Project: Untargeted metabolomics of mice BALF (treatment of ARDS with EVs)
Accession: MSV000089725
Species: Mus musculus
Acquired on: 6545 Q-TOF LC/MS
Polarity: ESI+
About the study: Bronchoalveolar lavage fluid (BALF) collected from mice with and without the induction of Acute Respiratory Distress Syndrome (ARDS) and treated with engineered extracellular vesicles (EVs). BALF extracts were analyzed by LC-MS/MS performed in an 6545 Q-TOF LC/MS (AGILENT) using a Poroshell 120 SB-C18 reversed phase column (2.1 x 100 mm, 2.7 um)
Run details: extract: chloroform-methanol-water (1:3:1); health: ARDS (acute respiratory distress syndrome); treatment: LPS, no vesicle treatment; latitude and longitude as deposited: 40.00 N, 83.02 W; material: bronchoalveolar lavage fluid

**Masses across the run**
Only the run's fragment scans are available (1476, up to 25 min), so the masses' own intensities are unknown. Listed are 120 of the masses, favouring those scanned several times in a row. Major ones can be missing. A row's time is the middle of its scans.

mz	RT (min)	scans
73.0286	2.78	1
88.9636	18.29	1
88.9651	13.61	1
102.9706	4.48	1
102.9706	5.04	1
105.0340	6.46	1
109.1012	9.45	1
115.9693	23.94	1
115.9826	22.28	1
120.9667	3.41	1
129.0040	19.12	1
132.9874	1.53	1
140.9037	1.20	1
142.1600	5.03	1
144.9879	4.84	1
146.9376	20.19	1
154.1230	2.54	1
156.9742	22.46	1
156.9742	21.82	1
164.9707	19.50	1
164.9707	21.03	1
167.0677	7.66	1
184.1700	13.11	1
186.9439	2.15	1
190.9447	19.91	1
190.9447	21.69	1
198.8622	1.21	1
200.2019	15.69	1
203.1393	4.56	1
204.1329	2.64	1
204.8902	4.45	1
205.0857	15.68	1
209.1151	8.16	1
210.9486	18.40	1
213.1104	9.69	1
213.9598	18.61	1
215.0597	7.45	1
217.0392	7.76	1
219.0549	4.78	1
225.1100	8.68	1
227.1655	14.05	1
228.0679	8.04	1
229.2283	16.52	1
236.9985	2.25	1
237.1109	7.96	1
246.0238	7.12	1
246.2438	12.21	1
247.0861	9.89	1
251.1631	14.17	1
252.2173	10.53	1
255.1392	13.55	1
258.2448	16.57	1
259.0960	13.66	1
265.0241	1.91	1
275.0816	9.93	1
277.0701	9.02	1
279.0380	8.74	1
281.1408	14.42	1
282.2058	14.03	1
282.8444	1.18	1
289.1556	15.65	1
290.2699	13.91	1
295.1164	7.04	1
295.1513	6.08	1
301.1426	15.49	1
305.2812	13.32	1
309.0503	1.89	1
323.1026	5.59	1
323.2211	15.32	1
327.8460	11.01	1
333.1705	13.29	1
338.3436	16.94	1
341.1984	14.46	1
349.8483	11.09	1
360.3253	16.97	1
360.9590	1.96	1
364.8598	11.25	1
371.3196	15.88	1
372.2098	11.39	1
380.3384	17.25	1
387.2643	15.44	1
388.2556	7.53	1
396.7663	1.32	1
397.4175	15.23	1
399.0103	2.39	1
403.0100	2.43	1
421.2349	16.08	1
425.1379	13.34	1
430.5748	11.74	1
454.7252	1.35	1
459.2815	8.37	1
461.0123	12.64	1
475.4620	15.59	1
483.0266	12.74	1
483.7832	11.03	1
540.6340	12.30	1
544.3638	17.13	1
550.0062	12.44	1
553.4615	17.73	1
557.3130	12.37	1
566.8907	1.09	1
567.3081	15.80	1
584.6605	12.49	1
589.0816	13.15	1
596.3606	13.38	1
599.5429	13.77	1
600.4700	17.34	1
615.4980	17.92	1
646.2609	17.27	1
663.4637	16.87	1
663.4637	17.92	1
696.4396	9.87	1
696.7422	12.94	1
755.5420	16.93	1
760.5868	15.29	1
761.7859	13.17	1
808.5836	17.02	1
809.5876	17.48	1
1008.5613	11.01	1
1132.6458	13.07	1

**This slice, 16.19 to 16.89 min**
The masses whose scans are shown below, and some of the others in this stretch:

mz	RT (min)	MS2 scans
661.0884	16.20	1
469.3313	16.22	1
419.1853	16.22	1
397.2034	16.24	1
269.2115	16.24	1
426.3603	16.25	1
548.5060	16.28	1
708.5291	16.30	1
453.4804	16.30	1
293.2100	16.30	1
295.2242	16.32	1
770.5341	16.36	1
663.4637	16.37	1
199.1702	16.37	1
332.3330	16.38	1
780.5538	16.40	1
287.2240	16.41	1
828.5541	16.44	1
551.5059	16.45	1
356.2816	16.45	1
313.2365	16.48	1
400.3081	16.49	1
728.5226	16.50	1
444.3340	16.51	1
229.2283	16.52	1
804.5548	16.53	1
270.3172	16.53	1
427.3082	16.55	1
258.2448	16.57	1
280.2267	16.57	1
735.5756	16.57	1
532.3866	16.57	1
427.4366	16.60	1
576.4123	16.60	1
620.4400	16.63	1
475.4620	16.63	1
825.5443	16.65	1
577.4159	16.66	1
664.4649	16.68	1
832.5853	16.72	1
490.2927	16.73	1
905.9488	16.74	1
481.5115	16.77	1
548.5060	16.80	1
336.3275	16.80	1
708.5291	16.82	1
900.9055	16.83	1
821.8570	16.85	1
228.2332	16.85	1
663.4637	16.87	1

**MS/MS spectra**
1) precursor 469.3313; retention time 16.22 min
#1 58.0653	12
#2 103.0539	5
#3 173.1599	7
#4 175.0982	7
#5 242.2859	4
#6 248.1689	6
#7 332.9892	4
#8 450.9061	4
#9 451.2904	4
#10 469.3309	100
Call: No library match. No confident formula.

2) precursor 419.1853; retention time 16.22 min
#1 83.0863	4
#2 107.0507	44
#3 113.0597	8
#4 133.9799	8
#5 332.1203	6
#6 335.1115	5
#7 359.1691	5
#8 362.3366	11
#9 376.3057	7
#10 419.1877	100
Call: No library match. No confident formula.

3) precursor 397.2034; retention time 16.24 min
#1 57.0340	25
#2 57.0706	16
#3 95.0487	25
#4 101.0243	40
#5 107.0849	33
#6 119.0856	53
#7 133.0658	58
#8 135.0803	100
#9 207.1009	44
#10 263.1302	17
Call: Tentative composition C24H29O5+. (p = 0.58).
Structure candidates for C24H30O6 [M+H-H2O]+, most likely first:
  Dimethyldibenzylidene sorbitol, Cc1ccc(C2OC3COC(c4ccc(C)c(C)c4)OC3C(C(O)CO)O2)cc1C, p=0.10
  Cc1cc(C)cc(C2OC3COC(c4cc(C)cc(C)c4)OC3C(C(O)CO)O2)c1, p=0.03
  other, p=0.87
Annotated peaks:
  m/z 57.0340 C3H5O+
  m/z 57.0706 C4H9+
  m/z 95.0487 C6H7O+
  m/z 101.0243 C4H5O3+
  m/z 107.0849 C8H11+
  m/z 119.0856 C9H11+
  m/z 133.0658 C9H9O+
  m/z 135.0803 C9H11O+
  m/z 207.1009 C12H15O3+
  m/z 263.1302 C15H19O4+

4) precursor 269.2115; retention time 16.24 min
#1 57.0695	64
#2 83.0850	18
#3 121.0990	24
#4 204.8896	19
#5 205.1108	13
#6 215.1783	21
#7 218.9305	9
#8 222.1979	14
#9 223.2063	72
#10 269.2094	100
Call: Tentative composition C16H29O3+. (p = 0.77).
Structure candidates for C16H28O3 [M+H]+, most likely first:
  CC(C)(C)C(=O)C(C(=O)C(C)(C)C)C(=O)C(C)(C)C, p=0.11
  2-(7-methyloctanoyl)cyclohexane-1-carboxylic acid, CC(C)CCCCCC(=O)C1CCCCC1C(=O)O, p=0.03
  other, p=0.86
Annotated peaks:
  m/z 57.0695 C4H9+
  m/z 83.0850 C6H11+
  m/z 215.1783 C16H23+ loss of 3 H2O
  m/z 223.2063 C15H27O+ loss of CH2O2
  m/z 269.2094 C16H29O3+ precursor

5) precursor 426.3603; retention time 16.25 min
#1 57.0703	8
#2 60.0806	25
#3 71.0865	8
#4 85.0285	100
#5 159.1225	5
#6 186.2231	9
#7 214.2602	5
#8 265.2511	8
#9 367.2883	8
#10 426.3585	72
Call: Level 3: CAR 18:1 | C25H47NO4 | [M+H]+.
Annotated peaks:
  m/z 57.0703 C4H9+
  m/z 60.0806 C3H10N+
  m/z 71.0865 C5H11+
  m/z 85.0285 C4H5O2+
  m/z 186.2231 C12H28N+
  m/z 265.2511 C18H33O+
  m/z 426.3585 C25H48NO4+ precursor

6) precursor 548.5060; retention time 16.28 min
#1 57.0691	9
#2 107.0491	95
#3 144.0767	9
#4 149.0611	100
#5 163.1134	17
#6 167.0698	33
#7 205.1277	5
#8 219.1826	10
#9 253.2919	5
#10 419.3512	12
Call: [M+NH4]+ of C35H62O3; a weak lead is Irganox 1076, CCCCCCCCCCCCCCCCCCOC(=O)CCc1cc(C(C)(C)C)c(O)c(C(C)(C)C)c1 or something close to it. (p = 0.67). Class: Fatty Acyls.
Annotated peaks:
  m/z 57.0691 C4H9+
  m/z 107.0491 C7H7O+
  m/z 149.0611 C9H9O2+
  m/z 167.0698 C9H11O3+
  m/z 419.3512 C27H47O3+

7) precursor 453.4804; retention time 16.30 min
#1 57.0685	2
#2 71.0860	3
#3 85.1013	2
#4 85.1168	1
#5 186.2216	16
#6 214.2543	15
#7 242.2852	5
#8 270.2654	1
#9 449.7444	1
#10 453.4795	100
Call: [M+H]+ of C29H60N2O; a weak lead is 1-dodecyl-3-hexadecylurea, CCCCCCCCCCCCCCCCNC(=O)NCCCCCCCCCCCC or something close to it. (p = 0.52). Class: Organic carbonic acids and derivatives.
Structure candidates for C29H60N2O [M+H]+, most likely first:
  1-dodecyl-3-hexadecylurea, CCCCCCCCCCCCCCCCNC(=O)NCCCCCCCCCCCC, p=0.42
  other, p=0.58
Annotated peaks:
  m/z 71.0860 C5H11+
  m/z 85.1013 C6H13+
  m/z 186.2216 C12H28N+
  m/z 214.2543 C14H32N+
  m/z 242.2852 C16H36N+
  m/z 453.4795 C29H61N2O+ precursor

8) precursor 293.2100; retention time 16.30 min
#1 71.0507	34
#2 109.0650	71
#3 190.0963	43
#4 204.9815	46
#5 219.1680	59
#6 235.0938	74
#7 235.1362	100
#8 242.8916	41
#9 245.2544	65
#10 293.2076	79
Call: Tentative composition C16H30NaO3+. Another ion of the same compound would help confirm this. Much of the strong signal is not assigned to this ion.

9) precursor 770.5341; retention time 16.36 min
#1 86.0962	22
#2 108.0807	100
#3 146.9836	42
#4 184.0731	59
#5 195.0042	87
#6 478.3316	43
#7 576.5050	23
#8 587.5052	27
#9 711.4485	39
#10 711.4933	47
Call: Probably PC 34:4;O, C42H76NO9P, as [M+H]+. (p = 0.74).
Annotated peaks:
  m/z 86.0962 C5H12N+
  m/z 108.0807 C7H10N+
  m/z 146.9836 C4H4O4P+
  m/z 184.0731 C5H15NO4P+
  m/z 195.0042 C5H8O6P+
  m/z 478.3316 C24H49NO6P+
  m/z 587.5052 C38H67O4+
  m/z 711.4933 C40H72O8P+ loss of C2H5NO

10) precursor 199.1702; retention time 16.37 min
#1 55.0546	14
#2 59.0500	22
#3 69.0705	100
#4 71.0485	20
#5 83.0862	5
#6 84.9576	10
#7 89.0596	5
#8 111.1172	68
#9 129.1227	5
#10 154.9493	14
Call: Ion formula C12H23O2+; adduct and structure open. (p = 1.00).
Structure candidates for C12H24O3 [M+H-H2O]+, most likely first:
  CC(C)C(=O)OCC(C)(C)C(O)C(C)C, p=0.16
  other, p=0.84
Annotated peaks:
  m/z 55.0546 C4H7+
  m/z 59.0500 C3H7O+
  m/z 69.0705 C5H9+
  m/z 71.0485 C4H7O+
  m/z 83.0862 C6H11+
  m/z 111.1172 C8H15+ loss of C4H8O2

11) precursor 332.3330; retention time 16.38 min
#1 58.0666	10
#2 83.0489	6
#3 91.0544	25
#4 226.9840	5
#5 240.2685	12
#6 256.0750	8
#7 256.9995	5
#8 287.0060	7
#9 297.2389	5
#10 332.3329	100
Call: [M]+ of C23H42N; a weak lead is Benzyl-dimethyl-tetradecylammonium, CCCCCCCCCCCCCC[N+](C)(C)Cc1ccccc1 or something close to it.

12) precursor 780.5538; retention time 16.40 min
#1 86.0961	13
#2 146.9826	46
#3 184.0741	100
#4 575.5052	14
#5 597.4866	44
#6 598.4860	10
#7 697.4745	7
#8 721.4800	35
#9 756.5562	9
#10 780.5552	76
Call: Ion formula C42H80NNaO8P+; adduct and structure open. (p = 0.99). Class: Glycerophospholipids.
Annotated peaks:
  m/z 86.0961 C5H12N+
  m/z 146.9826 C2H5NaO4P+
  m/z 697.4745 C37H71NaO8P+ loss of C5H9N
  m/z 721.4800 C39H71NaO8P+ loss of C3H9N
  m/z 780.5552 C42H80NNaO8P+ precursor

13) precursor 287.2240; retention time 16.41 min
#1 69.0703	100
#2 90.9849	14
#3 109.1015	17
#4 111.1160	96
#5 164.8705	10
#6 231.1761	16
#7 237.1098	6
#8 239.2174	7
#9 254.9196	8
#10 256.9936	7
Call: [M+H]+ of C16H30O4, probably 2,2,4-Trimethyl-1,3-pentadienol diisobutyrate, CC(C)C(=O)OCC(C)(C)C(OC(=O)C(C)C)C(C)C. (p = 0.88). Class: Carboxylic acids and derivatives.
Structure candidates for C16H30O4 [M+H]+, most likely first:
  2,2,4-Trimethyl-1,3-pentadienol diisobutyrate, CC(C)C(=O)OCC(C)(C)C(OC(=O)C(C)C)C(C)C, p=0.88
  other, p=0.12
Annotated peaks:
  m/z 69.0703 C5H9+
  m/z 109.1015 C8H13+
  m/z 111.1160 C8H15+

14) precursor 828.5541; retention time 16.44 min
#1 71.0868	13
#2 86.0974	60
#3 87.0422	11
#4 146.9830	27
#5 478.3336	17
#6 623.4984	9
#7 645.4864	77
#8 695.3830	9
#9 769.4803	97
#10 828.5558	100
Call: Tentative composition C46H80NNaO8P+. (p = 0.58). Class: Glycerophospholipids.
Annotated peaks:
  m/z 71.0868 C5H11+
  m/z 86.0974 C5H12N+
  m/z 146.9830 C2H5NaO4P+
  m/z 769.4803 C43H71NaO8P+ loss of C3H9N
  m/z 828.5558 C46H80NNaO8P+ precursor

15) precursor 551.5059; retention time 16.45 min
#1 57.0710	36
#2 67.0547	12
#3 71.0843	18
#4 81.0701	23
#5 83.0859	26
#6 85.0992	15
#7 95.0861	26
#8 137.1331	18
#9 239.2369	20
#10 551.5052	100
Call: Tentative composition C35H67O4+. (p = 0.84). Class: Glycerolipids.
Annotated peaks:
  m/z 57.0710 C4H9+
  m/z 67.0547 C5H7+
  m/z 81.0701 C6H9+
  m/z 83.0859 C6H11+
  m/z 95.0861 C7H11+
  m/z 137.1331 C10H17+
  m/z 239.2369 C16H31O+
  m/z 551.5052 C35H67O4+ precursor

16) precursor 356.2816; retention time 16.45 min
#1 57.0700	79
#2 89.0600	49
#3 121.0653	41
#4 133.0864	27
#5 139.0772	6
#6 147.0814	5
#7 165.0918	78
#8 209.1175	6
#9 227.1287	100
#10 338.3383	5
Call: [M+NH4]+ of C20H34O4, probably CC(C)(C)CC(C)(C)c1ccc(OCCOCCOCCO)cc1. (p = 0.72). Class: Benzene and substituted derivatives.
Structure candidates for C20H34O4 [M+NH4]+, most likely first:
  CC(C)(C)CC(C)(C)c1ccc(OCCOCCOCCO)cc1, p=0.72
  other, p=0.28
Annotated peaks:
  m/z 57.0700 C4H9+
  m/z 121.0653 C8H9O+
  m/z 147.0814 C10H11O+
  m/z 165.0918 C10H13O2+
  m/z 227.1287 C12H19O4+

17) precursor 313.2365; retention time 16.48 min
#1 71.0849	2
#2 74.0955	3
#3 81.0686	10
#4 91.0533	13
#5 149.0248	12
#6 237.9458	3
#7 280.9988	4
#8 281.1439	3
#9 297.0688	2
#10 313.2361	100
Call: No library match. No confident formula.

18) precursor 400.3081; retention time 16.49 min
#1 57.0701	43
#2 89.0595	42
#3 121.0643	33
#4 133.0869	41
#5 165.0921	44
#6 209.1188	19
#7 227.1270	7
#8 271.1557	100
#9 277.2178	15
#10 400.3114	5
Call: [M+NH4]+ of C22H38O5, probably Triton X-45(n=4), CC(C)(C)CC(C)(C)c1ccc(OCCOCCOCCOCCO)cc1. (p = 0.79). Class: Benzene and substituted derivatives.
Structure candidates for C22H38O5 [M+NH4]+, most likely first:
  Triton X-45(n=4), CC(C)(C)CC(C)(C)c1ccc(OCCOCCOCCOCCO)cc1, p=0.79
  other, p=0.21
Annotated peaks:
  m/z 57.0701 C4H9+
  m/z 121.0643 C8H9O+
  m/z 165.0921 C10H13O2+
  m/z 209.1188 C12H17O3+
  m/z 227.1270 C12H19O4+
  m/z 271.1557 C14H23O5+

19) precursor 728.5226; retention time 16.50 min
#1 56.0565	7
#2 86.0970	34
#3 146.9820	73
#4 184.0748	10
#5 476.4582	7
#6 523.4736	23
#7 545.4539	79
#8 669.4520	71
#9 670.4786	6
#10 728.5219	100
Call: Likely formula C38H76NO8P ([M+Na]+, ion C38H76NNaO8P+). (p = 0.73). Class: Glycerophospholipids.
Annotated peaks:
  m/z 86.0970 C5H12N+
  m/z 146.9820 C2H5NaO4P+
  m/z 669.4520 C35H67NaO8P+ loss of C3H9N
  m/z 728.5219 C38H76NNaO8P+ precursor

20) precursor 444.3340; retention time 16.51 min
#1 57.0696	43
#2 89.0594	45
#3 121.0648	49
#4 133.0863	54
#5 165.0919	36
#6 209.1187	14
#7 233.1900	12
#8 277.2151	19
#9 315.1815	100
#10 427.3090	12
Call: Ion formula C24H46NO6+; adduct and structure open. (p = 1.00). Class: Benzene and substituted derivatives.
Annotated peaks:
  m/z 57.0696 C4H9+
  m/z 121.0648 C8H9O+
  m/z 165.0919 C10H13O2+
  m/z 209.1187 C12H17O3+
  m/z 233.1900 C16H25O+
  m/z 315.1815 C16H27O6+
  m/z 427.3090 C24H43O6+ loss of NH3

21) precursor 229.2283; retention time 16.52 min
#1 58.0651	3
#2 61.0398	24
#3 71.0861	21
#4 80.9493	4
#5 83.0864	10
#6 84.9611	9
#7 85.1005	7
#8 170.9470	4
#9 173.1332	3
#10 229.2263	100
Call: Likely formula C13H28N2O ([M+H]+, ion C13H29N2O+). (p = 0.87).
Structure candidates for C13H28N2O [M+H]+, most likely first:
  dodecylurea, CCCCCCCCCCCCNC(N)=O, p=0.10
  other, p=0.90
Annotated peaks:
  m/z 58.0651 C3H8N+
  m/z 71.0861 C5H11+
  m/z 83.0864 C6H11+
  m/z 85.1005 C6H13+
  m/z 229.2263 C13H29N2O+ precursor

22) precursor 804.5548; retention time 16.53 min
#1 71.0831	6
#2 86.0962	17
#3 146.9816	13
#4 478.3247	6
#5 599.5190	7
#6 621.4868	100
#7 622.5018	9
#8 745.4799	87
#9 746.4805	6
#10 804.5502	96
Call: Probably PC 36:4, C44H80NO8P, as [M+Na]+. (p = 0.83).
Annotated peaks:
  m/z 86.0962 C5H12N+
  m/z 146.9816 C2H5NaO4P+
  m/z 478.3247 C22H50NNaO6P+
  m/z 745.4799 C41H71NaO8P+ loss of C3H9N
  m/z 804.5502 C44H80NNaO8P+ precursor

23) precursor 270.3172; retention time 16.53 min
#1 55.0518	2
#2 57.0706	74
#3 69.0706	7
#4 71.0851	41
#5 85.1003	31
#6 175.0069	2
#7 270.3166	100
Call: Ion formula C18H40N+; adduct and structure open. (p = 1.00). Class: Organonitrogen compounds.
Annotated peaks:
  m/z 57.0706 C4H9+
  m/z 69.0706 C5H9+
  m/z 71.0851 C5H11+
  m/z 85.1003 C6H13+
  m/z 270.3166 C18H40N+ precursor

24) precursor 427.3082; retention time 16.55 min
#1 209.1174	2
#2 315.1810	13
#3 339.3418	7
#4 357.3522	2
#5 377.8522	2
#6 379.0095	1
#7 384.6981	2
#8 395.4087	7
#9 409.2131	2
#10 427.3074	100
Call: Ion formula C24H43O6+; adduct and structure open. Another ion of the same compound would help confirm this.

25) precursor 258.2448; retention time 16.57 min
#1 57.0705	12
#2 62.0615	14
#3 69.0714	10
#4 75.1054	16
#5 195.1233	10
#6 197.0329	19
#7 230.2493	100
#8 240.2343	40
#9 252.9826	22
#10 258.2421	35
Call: Likely formula C15H31NO2 ([M+H]+, ion C15H32NO2+). (p = 0.76).
Annotated peaks:
  m/z 57.0705 C4H9+
  m/z 230.2493 C14H32NO+ loss of CO
  m/z 240.2343 C15H30NO+ loss of H2O
  m/z 258.2421 C15H32NO2+ precursor

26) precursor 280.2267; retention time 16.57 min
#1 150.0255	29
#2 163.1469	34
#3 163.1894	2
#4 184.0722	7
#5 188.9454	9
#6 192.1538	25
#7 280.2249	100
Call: Comes out with scan 25, and the two masses fit one molecule, C15H31NO2, as [M+H]+ there and [M+Na]+ here. So this ion is probably C15H31NNaO2+.

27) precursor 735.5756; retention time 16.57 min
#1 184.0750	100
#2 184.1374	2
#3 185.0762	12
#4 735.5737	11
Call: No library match. Ranked ion formulas (unconfirmed): C39H79N2O10+ 0.08.

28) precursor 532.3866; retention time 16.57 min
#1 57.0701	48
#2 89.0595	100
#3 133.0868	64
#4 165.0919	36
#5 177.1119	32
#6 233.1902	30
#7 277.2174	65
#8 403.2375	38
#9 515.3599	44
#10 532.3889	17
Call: [M+NH4]+ of C28H50O8, probably CC(C)(C)CC(C)(C)c1ccc(OCCOCCOCCOCCOCCOCCOCCO)cc1. (p = 0.78). Class: Benzene and substituted derivatives.
Structure candidates for C28H50O8 [M+NH4]+, most likely first:
  CC(C)(C)CC(C)(C)c1ccc(OCCOCCOCCOCCOCCOCCOCCO)cc1, p=0.78
  other, p=0.22
Annotated peaks:
  m/z 57.0701 C4H9+
  m/z 165.0919 C10H13O2+
  m/z 233.1902 C16H25O+
  m/z 277.2174 C18H29O2+
  m/z 515.3599 C28H51O8+ loss of NH3
  m/z 532.3889 C28H54NO8+ precursor

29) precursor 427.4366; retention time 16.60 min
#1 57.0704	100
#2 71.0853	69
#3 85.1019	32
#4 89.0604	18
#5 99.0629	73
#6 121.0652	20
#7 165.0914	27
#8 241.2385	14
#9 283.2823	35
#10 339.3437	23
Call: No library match. No confident formula.

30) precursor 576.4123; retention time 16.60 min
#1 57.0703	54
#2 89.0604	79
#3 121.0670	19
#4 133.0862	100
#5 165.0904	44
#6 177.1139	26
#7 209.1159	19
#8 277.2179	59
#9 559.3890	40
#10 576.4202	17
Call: Ion formula C30H58NO9+; adduct and structure open. (p = 1.00).
Annotated peaks:
  m/z 57.0703 C4H9+
  m/z 89.0604 C4H9O2+
  m/z 133.0862 C6H13O3+
  m/z 165.0904 C10H13O2+
  m/z 209.1159 C12H17O3+
  m/z 277.2179 C18H29O2+
  m/z 559.3890 C30H55O9+ loss of NH3

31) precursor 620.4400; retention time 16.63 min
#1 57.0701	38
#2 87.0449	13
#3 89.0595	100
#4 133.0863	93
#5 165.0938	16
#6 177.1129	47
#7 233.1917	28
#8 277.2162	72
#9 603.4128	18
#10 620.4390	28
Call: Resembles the [M+NH4]+ spectrum of Nonoxynol-9 (CCCCCCCCCc1ccc(OCCOCCOCCOCCOCCOCCOCCOCCOCCO)cc1, m/z 634.4525); the precursor differs by -CH2. Formula C32H58O10, [M+NH4]+. The scaffold is a hypothesis.
Annotated peaks:
  m/z 57.0701 C4H9+
  m/z 87.0449 C4H7O2+
  m/z 89.0595 C4H9O2+
  m/z 133.0863 C6H13O3+
  m/z 177.1129 C8H17O4+
  m/z 233.1917 C16H25O+
  m/z 277.2162 C18H29O2+
  m/z 603.4128 C32H59O10+ loss of NH3
  m/z 620.4390 C32H62NO10+ precursor

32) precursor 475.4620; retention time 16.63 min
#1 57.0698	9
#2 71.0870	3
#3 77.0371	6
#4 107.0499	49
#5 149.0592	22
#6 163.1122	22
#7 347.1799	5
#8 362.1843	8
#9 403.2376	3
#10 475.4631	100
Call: Ion formula C29H60N2NaO+; adduct and structure open. Another ion of the same compound would help confirm this.

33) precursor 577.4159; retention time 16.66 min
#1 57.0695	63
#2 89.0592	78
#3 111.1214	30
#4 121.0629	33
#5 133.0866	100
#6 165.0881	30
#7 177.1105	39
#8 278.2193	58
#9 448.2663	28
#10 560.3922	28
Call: Ion formula C30H58NO9+; adduct and structure open. The selected precursor is its M+1 isotope peak.

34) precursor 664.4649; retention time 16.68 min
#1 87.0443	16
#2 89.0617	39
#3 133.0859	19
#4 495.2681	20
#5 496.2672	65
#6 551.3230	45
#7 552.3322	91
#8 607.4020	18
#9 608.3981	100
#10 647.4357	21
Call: Tentative composition C39H62N5O2S+.

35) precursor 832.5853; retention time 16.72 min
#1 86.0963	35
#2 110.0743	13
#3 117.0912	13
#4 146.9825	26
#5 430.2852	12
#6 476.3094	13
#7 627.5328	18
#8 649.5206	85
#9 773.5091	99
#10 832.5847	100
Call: Likely formula C46H84NO8P ([M+Na]+, ion C46H84NNaO8P+). (p = 0.74). Class: Glycerophospholipids.
Annotated peaks:
  m/z 86.0963 C5H12N+
  m/z 117.0912 C6H13O2+
  m/z 146.9825 C2H5NaO4P+
  m/z 476.3094 C22H48NNaO6P+
  m/z 773.5091 C43H75NaO8P+ loss of C3H9N
  m/z 832.5847 C46H84NNaO8P+ precursor

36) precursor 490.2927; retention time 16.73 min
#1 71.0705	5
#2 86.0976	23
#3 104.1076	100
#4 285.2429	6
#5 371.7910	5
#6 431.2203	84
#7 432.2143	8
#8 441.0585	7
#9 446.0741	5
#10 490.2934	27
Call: [M+Na]+ of C22H46NO7P. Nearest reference: LPC 14:0; the fit is partial. (lysophosphatidylcholine).
Annotated peaks:
  m/z 86.0976 C5H12N+
  m/z 104.1076 C5H14NO+
  m/z 285.2429 C17H33O3+
  m/z 431.2203 C19H37NaO7P+ loss of C3H9N
  m/z 490.2934 C22H46NNaO7P+ precursor

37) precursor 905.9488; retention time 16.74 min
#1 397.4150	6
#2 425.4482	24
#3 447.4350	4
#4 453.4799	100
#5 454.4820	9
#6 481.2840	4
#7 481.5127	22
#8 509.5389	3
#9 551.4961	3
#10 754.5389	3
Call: Tentative composition C58H121N4O2+. Another ion of the same compound would help confirm this. (p = 0.68).
Annotated peaks:
  m/z 397.4150 C25H53N2O+
  m/z 425.4482 C27H57N2O+
  m/z 447.4350 C29H55N2O+
  m/z 453.4799 C29H61N2O+
  m/z 481.5127 C31H65N2O+

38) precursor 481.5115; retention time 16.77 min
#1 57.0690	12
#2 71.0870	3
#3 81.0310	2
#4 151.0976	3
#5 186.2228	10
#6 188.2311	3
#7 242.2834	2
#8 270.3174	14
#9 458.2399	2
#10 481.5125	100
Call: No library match. Ranked ion formulas (unconfirmed): C31H65N2O+ 0.33.

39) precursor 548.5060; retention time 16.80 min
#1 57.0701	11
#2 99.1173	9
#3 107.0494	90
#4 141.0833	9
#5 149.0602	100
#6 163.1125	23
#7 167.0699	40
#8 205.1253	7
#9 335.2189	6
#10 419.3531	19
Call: [M+NH4]+ of C35H62O3; probably Irganox 1076, CCCCCCCCCCCCCCCCCCOC(=O)CCc1cc(C(C)(C)C)c(O)c(C(C)(C)C)c1 or a near isomer. (p = 0.89). Class: Fatty Acyls.
Structure candidates for C35H62O3 [M+NH4]+, most likely first:
  Irganox 1076, CCCCCCCCCCCCCCCCCCOC(=O)CCc1cc(C(C)(C)C)c(O)c(C(C)(C)C)c1, p=0.35
  octadecyl 3-(2,3-ditert-butyl-4-hydroxyphenyl)propanoate, CCCCCCCCCCCCCCCCCCOC(=O)CCc1ccc(O)c(C(C)(C)C)c1C(C)(C)C, p=0.05
  other, p=0.60
Annotated peaks:
  m/z 57.0701 C4H9+
  m/z 99.1173 C7H15+
  m/z 107.0494 C7H7O+
  m/z 149.0602 C9H9O2+
  m/z 163.1125 C11H15O+
  m/z 167.0699 C9H11O3+
  m/z 419.3531 C27H47O3+

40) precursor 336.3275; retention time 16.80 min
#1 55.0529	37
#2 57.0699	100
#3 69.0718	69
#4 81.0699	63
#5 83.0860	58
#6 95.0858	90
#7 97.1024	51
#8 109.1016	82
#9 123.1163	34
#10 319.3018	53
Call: Ion formula C22H42NO+; adduct and structure open. (p = 0.97).
Annotated peaks:
  m/z 57.0699 C4H9+
  m/z 81.0699 C6H9+
  m/z 83.0860 C6H11+
  m/z 95.0858 C7H11+
  m/z 97.1024 C7H13+
  m/z 109.1016 C8H13+
  m/z 123.1163 C9H15+
  m/z 319.3018 C22H39O+ loss of NH3

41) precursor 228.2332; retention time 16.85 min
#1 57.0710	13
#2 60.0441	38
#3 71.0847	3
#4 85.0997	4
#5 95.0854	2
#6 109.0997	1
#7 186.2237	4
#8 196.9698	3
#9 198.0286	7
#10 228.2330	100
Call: Likely formula C14H29NO ([M+H]+, ion C14H30NO+). (p = 0.90).
Structure candidates for C14H29NO [M+H]+, most likely first:
  N-dodecylacetamide, CCCCCCCCCCCCNC(C)=O, p=0.48
  other, p=0.52
Annotated peaks:
  m/z 57.0710 C4H9+
  m/z 60.0441 C2H6NO+
  m/z 71.0847 C5H11+
  m/z 95.0854 C7H11+
  m/z 228.2330 C14H30NO+ precursor

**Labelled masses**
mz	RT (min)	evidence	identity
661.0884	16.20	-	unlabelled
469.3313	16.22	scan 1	unlabelled
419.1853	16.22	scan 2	unlabelled
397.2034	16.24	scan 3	tentatively C24H29O5+
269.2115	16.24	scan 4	tentatively C16H29O3+
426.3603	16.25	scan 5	CAR 18:1, C25H47NO4 [M+H]+
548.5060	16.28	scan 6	tentatively Irganox 1076 or an isomer, C35H62O3 [M+NH4]+, usually a lab contaminant
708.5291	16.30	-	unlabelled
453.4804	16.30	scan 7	tentatively 1-dodecyl-3-hexadecylurea or an isomer, C29H60N2O [M+H]+, usually a lab contaminant
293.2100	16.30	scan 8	tentatively C16H30NaO3+ (the spectrum may be mixed)
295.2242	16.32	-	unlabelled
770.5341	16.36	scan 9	likely PC 34:4;O, C42H76NO9P [M+H]+
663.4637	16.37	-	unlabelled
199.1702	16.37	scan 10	C12H23O2+
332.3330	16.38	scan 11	tentatively Benzyl-dimethyl-tetradecylammonium or an isomer, C23H42N [M]+, usually a lab contaminant
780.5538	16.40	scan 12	C42H80NNaO8P+
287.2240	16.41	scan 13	likely 2,2,4-Trimethyl-1,3-pentadienol diisobutyrate, C16H30O4 [M+H]+, usually a lab contaminant
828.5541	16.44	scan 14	tentatively C46H80NNaO8P+
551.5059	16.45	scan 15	tentatively C35H67O4+
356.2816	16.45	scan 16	likely CC(C)(C)CC(C)(C)c1ccc(OCCOCCOCCO)cc1, C20H34O4 [M+NH4]+, usually a lab contaminant
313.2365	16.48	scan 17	unlabelled
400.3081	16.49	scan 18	likely Triton X-45(n=4), C22H38O5 [M+NH4]+, usually a lab contaminant
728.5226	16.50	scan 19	probably C38H76NO8P [M+Na]+
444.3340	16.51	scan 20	C24H46NO6+
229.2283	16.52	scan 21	probably C13H28N2O [M+H]+
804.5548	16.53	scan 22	likely PC 36:4, C44H80NO8P [M+Na]+
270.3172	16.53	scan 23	C18H40N+
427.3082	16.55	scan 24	probably C24H43O6+
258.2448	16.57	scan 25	probably C15H31NO2 [M+H]+
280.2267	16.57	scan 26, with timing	probably [M+Na]+ of the molecule that gives 258.2448 (C15H31NO2)
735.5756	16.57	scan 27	unlabelled
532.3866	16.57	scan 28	likely CC(C)(C)CC(C)(C)c1ccc(OCCOCCOCCOCCOCCOCCOCCO)cc1, C28H50O8 [M+NH4]+, usually a lab contaminant
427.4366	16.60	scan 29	unlabelled
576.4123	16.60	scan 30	C30H58NO9+
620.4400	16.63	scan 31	probably C32H58O10 [M+NH4]+
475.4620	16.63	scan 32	probably C29H60N2NaO+
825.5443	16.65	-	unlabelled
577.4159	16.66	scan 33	perhaps an isotope peak of C30H58NO9+
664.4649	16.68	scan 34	tentatively C39H62N5O2S+
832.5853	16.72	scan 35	probably C46H84NO8P [M+Na]+
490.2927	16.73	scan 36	tentatively LPC 14:0 or an isomer, C22H46NO7P [M+Na]+
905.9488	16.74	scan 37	tentatively C58H121N4O2+
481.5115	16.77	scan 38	unlabelled
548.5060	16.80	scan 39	likely Irganox 1076 or an isomer, C35H62O3 [M+NH4]+, usually a lab contaminant
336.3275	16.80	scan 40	C22H42NO+
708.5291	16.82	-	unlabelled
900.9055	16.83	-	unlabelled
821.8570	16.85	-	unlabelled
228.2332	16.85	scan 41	probably C14H29NO [M+H]+
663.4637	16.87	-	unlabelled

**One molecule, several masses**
- At 16.57 min, 2 masses probably come from one molecule, C15H31NO2: 258.2448 [M+H]+ and 280.2267 [M+Na]+.